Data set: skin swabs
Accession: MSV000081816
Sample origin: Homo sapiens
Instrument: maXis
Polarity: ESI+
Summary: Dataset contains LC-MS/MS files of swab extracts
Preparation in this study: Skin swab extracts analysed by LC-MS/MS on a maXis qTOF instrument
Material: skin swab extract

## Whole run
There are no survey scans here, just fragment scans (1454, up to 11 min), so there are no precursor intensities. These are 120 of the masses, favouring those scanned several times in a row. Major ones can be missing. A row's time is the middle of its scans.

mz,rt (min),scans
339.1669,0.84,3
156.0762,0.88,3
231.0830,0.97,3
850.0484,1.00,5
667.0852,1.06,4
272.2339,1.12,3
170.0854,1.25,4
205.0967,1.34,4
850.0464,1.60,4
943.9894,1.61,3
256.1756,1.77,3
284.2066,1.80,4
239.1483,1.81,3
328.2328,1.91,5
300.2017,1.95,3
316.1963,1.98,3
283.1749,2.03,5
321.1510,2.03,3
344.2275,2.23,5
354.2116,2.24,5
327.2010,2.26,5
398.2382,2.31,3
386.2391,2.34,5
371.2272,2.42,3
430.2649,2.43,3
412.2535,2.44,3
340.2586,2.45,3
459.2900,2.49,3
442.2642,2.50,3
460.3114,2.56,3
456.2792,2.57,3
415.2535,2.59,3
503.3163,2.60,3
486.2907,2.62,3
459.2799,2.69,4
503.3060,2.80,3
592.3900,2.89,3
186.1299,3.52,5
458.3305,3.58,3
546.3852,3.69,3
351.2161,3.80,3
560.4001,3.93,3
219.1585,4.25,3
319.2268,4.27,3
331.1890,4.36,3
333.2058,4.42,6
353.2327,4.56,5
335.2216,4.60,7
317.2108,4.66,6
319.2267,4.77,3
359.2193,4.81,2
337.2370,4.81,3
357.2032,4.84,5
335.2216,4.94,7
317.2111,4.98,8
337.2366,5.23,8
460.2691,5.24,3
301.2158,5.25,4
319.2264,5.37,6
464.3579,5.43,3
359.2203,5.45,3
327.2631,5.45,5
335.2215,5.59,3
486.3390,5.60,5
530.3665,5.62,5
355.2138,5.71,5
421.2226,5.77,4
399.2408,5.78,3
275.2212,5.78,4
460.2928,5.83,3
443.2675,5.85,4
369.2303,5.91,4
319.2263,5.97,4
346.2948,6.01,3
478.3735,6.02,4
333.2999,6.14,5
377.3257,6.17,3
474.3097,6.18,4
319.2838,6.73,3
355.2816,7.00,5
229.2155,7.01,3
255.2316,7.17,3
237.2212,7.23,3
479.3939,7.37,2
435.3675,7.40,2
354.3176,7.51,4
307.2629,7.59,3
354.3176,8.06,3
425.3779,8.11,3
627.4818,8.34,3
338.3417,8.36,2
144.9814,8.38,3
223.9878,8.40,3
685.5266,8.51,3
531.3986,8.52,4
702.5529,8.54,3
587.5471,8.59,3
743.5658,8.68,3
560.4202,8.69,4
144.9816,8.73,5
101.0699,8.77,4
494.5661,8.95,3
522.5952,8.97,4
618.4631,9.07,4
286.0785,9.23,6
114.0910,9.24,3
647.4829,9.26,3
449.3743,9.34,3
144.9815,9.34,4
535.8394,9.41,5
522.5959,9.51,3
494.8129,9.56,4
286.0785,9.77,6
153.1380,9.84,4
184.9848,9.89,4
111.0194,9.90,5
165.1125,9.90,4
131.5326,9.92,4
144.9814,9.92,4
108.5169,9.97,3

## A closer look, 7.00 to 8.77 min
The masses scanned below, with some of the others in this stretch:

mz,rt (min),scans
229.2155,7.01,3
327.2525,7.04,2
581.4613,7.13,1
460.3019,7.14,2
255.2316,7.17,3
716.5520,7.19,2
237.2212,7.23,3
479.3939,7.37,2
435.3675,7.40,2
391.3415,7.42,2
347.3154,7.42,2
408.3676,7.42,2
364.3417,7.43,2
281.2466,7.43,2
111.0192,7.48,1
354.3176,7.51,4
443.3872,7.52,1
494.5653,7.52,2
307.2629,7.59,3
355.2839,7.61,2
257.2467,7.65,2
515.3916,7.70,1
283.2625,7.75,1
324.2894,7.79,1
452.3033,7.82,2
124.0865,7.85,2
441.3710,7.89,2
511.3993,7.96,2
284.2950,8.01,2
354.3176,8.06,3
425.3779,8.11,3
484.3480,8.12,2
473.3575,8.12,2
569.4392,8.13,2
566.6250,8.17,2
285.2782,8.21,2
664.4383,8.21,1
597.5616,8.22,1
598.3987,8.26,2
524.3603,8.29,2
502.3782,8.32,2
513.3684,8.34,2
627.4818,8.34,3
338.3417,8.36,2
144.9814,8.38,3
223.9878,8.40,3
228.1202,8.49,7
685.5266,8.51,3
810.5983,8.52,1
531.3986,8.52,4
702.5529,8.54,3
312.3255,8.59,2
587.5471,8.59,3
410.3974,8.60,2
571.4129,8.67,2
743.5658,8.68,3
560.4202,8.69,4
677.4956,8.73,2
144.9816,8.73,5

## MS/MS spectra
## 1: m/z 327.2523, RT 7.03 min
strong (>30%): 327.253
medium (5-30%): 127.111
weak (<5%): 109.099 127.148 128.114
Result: Ion formula C19H35O4+; adduct and structure open.
Fragment ions: 109.099 = C8H13+; 127.111 = C8H15O+; 327.253 = C19H35O4+ (precursor)

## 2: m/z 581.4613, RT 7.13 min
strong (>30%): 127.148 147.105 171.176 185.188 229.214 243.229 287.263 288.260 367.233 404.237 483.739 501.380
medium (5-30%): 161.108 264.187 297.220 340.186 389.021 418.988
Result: Small ions: 171.176 C11H23O+, 127.148 C9H19+.

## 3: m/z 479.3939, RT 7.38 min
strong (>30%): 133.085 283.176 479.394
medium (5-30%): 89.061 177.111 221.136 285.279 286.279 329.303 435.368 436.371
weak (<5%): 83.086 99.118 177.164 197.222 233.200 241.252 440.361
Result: C26H55O7+; most likely C26H54O7 as [M+H]+. No structure assigned. Likely class: Organooxygen compounds.
Fragment ions: 83.086 = C6H11+; 99.118 = C7H15+; 177.164 = C13H21+; 241.252 = C16H33O+; 283.176 = C12H27O7+; 285.279 = C18H37O2+; 329.303 = C20H41O3+; 435.368 = C24H51O6+; 479.394 = C26H55O7+ (precursor)
Chance of each structure for C26H54O7 [M+H]+: 3,6,9,12,15,18-Hexaoxadotriacontan-1-ol, CCCCCCCCCCCCCCOCCOCCOCCOCCOCCOCCO: 0.47; not listed: 0.53

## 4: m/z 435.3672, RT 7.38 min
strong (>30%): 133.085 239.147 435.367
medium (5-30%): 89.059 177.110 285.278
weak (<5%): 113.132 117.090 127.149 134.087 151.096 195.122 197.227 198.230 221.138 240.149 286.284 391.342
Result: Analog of Laureth-5 (CCCCCCCCCCCCOCCOCCOCCOCCOCCO); mass difference +28.0313, +C2H4. That gives C24H50O6 ([M+H]+). Likely change: C2H4 more (chain two carbons longer, or two methyls). Treat the relationship as a lead only.
Fragment ions: 113.132 = C8H17+; 117.090 = C6H13O2+; 127.149 = C9H19+; 151.096 = C6H15O4+; 195.122 = C8H19O5+; 197.227 = C14H29+; 239.147 = C10H23O6+; 435.367 = C24H51O6+ (precursor)

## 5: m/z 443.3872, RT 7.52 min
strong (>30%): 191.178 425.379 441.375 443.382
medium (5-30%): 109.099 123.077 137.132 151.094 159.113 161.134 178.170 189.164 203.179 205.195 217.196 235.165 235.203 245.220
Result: C30H51O2+; most likely C30H50O2 as [M+H]+. No structure assigned.
Fragment ions: 109.099 = C8H13+; 137.132 = C10H17+; 161.134 = C12H17+; 189.164 = C14H21+; 191.178 = C14H23+; 203.179 = C15H23+; 205.195 = C15H25+; 217.196 = C16H25+; 235.203 = C16H27O+; 425.379 = C30H49O+

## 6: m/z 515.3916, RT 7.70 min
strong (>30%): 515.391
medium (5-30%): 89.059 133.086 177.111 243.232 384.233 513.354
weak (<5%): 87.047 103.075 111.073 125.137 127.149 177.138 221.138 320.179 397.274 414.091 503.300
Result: C27H56NaO7+; most likely C27H56O7 as [M+Na]+. No structure assigned. Likely class: Organooxygen compounds. Another ion of the same compound would help confirm this.
Fragment ions: 103.075 = C5H11O2+; 127.149 = C9H19+; 243.232 = C15H31O2+; 515.391 = C27H56NaO7+ (precursor)

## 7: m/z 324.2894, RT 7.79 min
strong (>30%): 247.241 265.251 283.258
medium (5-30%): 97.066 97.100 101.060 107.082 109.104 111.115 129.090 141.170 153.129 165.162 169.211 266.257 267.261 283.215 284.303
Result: Ion formula C20H38NO2+; adduct and structure open.
Fragment ions: 97.066 = C6H9O+; 97.100 = C7H13+; 101.060 = C5H9O2+; 111.115 = C8H15+; 129.090 = C7H13O2+; 165.162 = C12H21+; 247.241 = C18H31+; 265.251 = C18H33O+

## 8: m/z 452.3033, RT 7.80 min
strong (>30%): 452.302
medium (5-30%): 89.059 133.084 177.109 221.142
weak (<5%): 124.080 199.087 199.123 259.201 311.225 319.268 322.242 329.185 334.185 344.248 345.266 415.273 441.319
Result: Small ions: 89.059 C4H9O2+. Possible markers: 89.059 (polyethylene glycol unit).

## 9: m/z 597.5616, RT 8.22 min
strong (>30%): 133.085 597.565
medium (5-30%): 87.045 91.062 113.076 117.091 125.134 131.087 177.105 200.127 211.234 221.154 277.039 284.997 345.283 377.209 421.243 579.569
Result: Small ions: 125.134 C9H17+, 87.045 C4H7O2+.

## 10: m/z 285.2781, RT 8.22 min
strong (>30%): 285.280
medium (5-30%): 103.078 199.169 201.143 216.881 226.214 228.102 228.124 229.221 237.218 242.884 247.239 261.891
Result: Ion formula C18H37O2+; adduct and structure open. A better scan would help confirm this.

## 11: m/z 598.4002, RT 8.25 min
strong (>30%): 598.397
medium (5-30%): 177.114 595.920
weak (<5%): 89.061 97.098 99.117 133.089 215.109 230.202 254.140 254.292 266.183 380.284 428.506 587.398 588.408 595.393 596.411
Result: Small ions: 99.117 C7H15+, 89.061 C4H9O2+. Possible markers: 89.061 (polyethylene glycol unit).

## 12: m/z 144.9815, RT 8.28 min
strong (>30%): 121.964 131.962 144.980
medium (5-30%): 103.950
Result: Reads as inorganic or metal-containing ion.

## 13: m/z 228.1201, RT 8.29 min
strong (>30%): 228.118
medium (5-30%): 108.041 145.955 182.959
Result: Ion formula C9H19NNaO4+; adduct and structure open. Another ion of the same compound would help confirm this.

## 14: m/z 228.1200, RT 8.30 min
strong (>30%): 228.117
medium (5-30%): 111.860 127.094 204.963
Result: Ion formula C9H19NNaO4+; adduct and structure open. Another ion of the same compound would help confirm this.

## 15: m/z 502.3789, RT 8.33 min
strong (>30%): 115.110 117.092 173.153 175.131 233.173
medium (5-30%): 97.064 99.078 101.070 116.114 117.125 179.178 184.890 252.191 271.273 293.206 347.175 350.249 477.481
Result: Formula candidates: C26H52N3O6+, score 0.10. Small ions: 117.125 C7H17O+, 101.070 C4H9N2O+.

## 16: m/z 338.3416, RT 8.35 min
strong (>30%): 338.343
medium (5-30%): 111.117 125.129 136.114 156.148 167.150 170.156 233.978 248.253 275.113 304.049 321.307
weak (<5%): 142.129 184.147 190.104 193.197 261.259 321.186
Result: Best ion formula, uncertain: C22H44NO+. A better scan would help confirm this.

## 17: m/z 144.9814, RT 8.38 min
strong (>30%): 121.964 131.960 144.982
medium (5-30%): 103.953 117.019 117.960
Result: Reads as inorganic or metal-containing ion.

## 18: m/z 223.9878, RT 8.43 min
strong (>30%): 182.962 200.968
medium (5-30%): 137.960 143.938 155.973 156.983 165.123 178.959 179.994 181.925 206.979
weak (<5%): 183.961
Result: Reads as inorganic or metal-containing ion. A better scan would help confirm this.

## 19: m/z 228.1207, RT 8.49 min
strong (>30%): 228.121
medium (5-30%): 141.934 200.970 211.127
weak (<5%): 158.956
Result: Ion formula C9H19NNaO4+; adduct and structure open. Another ion of the same compound would help confirm this.

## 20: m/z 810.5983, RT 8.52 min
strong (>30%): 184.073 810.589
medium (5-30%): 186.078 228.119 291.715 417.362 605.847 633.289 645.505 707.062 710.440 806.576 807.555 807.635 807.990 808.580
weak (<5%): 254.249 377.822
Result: Fragments are those of a phosphatidylcholine. Mass fits PC 38:4, C46H84NO8P, as [M+H]+.
Fragment ions: 184.073 = C5H15NO4P+; 254.249 = C16H32NO+

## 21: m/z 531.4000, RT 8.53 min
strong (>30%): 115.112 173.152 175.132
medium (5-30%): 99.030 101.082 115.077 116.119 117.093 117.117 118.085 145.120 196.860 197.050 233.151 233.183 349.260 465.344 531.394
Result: Small ions: 118.085 C5H12NO2+, 116.119 C5H14N3+.

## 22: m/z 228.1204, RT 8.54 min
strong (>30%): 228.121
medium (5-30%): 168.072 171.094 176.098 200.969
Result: Ion formula C9H19NNaO4+; adduct and structure open. Another ion of the same compound would help confirm this.

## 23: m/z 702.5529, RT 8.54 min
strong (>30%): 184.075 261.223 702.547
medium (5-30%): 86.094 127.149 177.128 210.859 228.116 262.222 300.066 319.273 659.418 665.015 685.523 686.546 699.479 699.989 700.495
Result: Mass differences fit NH3 to 685.523. Small ions: 127.149 C9H19+.

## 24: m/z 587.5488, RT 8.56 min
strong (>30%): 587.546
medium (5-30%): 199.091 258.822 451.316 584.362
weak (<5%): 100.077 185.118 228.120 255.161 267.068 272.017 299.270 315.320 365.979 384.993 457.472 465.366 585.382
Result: Ion formula C36H72N2NaO2+; adduct and structure open. Another ion of the same compound would help confirm this.

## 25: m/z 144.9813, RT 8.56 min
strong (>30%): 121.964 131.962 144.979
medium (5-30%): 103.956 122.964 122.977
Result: Reads as inorganic or metal-containing ion.

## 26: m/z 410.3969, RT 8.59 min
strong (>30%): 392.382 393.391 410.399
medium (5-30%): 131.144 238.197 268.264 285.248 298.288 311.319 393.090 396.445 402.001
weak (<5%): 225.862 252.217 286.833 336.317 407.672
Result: Best ion formula, uncertain: C26H52NO2+. A better scan would help confirm this.

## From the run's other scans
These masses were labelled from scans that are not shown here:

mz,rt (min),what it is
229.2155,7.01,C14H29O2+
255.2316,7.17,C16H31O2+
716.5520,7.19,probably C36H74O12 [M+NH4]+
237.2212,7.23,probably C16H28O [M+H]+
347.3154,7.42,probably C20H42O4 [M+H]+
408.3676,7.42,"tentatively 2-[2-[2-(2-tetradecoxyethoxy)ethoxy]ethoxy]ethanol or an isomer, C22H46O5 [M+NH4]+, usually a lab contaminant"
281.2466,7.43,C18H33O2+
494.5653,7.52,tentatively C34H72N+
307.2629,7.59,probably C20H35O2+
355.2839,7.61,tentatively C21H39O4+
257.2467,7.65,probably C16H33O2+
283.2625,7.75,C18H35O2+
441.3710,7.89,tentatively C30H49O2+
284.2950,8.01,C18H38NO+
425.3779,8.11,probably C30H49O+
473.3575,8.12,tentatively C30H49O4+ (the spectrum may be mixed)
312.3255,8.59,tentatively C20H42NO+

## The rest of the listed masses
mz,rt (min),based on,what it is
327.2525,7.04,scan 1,C19H35O4+
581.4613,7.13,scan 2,unassigned
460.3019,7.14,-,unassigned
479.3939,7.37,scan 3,probably C26H54O7 [M+H]+
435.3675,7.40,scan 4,probably C24H50O6 [M+H]+
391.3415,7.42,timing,"probably [M+H]+ of the molecule that gives 408.3676 (C22H46O5), usually a lab contaminant"
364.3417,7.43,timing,probably [M+NH4]+ of the molecule that gives 347.3154 (C20H42O4)
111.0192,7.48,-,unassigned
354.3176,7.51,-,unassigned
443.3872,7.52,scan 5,probably C30H50O2 [M+H]+
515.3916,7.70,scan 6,probably C27H56O7 [M+Na]+
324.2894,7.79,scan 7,C20H38NO2+
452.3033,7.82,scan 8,unassigned
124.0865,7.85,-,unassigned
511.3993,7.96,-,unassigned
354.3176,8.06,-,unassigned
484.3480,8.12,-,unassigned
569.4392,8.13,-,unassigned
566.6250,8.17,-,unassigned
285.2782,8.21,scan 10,probably C18H37O2+
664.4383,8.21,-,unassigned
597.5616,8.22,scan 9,unassigned
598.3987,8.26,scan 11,unassigned
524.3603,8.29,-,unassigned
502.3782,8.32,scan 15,unassigned
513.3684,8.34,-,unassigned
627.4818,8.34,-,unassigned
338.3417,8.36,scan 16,tentatively C22H44NO+
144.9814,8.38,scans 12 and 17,probably an inorganic or metal-containing ion
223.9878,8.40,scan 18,probably an inorganic or metal-containing ion
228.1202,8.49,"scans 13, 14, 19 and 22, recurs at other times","probably C9H19NNaO4+ (perhaps background, or a peak's tail)"
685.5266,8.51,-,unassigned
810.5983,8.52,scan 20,"PC 38:4, C46H84NO8P [M+H]+"
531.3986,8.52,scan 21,unassigned
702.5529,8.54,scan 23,unassigned
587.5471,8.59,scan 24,probably C36H72N2NaO2+
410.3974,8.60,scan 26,tentatively C26H52NO2+
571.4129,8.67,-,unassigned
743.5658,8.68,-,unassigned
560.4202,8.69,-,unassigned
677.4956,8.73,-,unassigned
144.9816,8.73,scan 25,probably an inorganic or metal-containing ion

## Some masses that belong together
- At 7.42 min, 2 masses probably come from one molecule, C20H42O4: 347.3154 [M+H]+ and 364.3417 [M+NH4]+.
- At 7.42 min, 2 masses probably come from one molecule, tentatively 2-[2-[2-(2-tetradecoxyethoxy)ethoxy]ethoxy]ethanol or an isomer (C22H46O5), usually a lab contaminant: 408.3676 [M+NH4]+ and 391.3415 [M+H]+.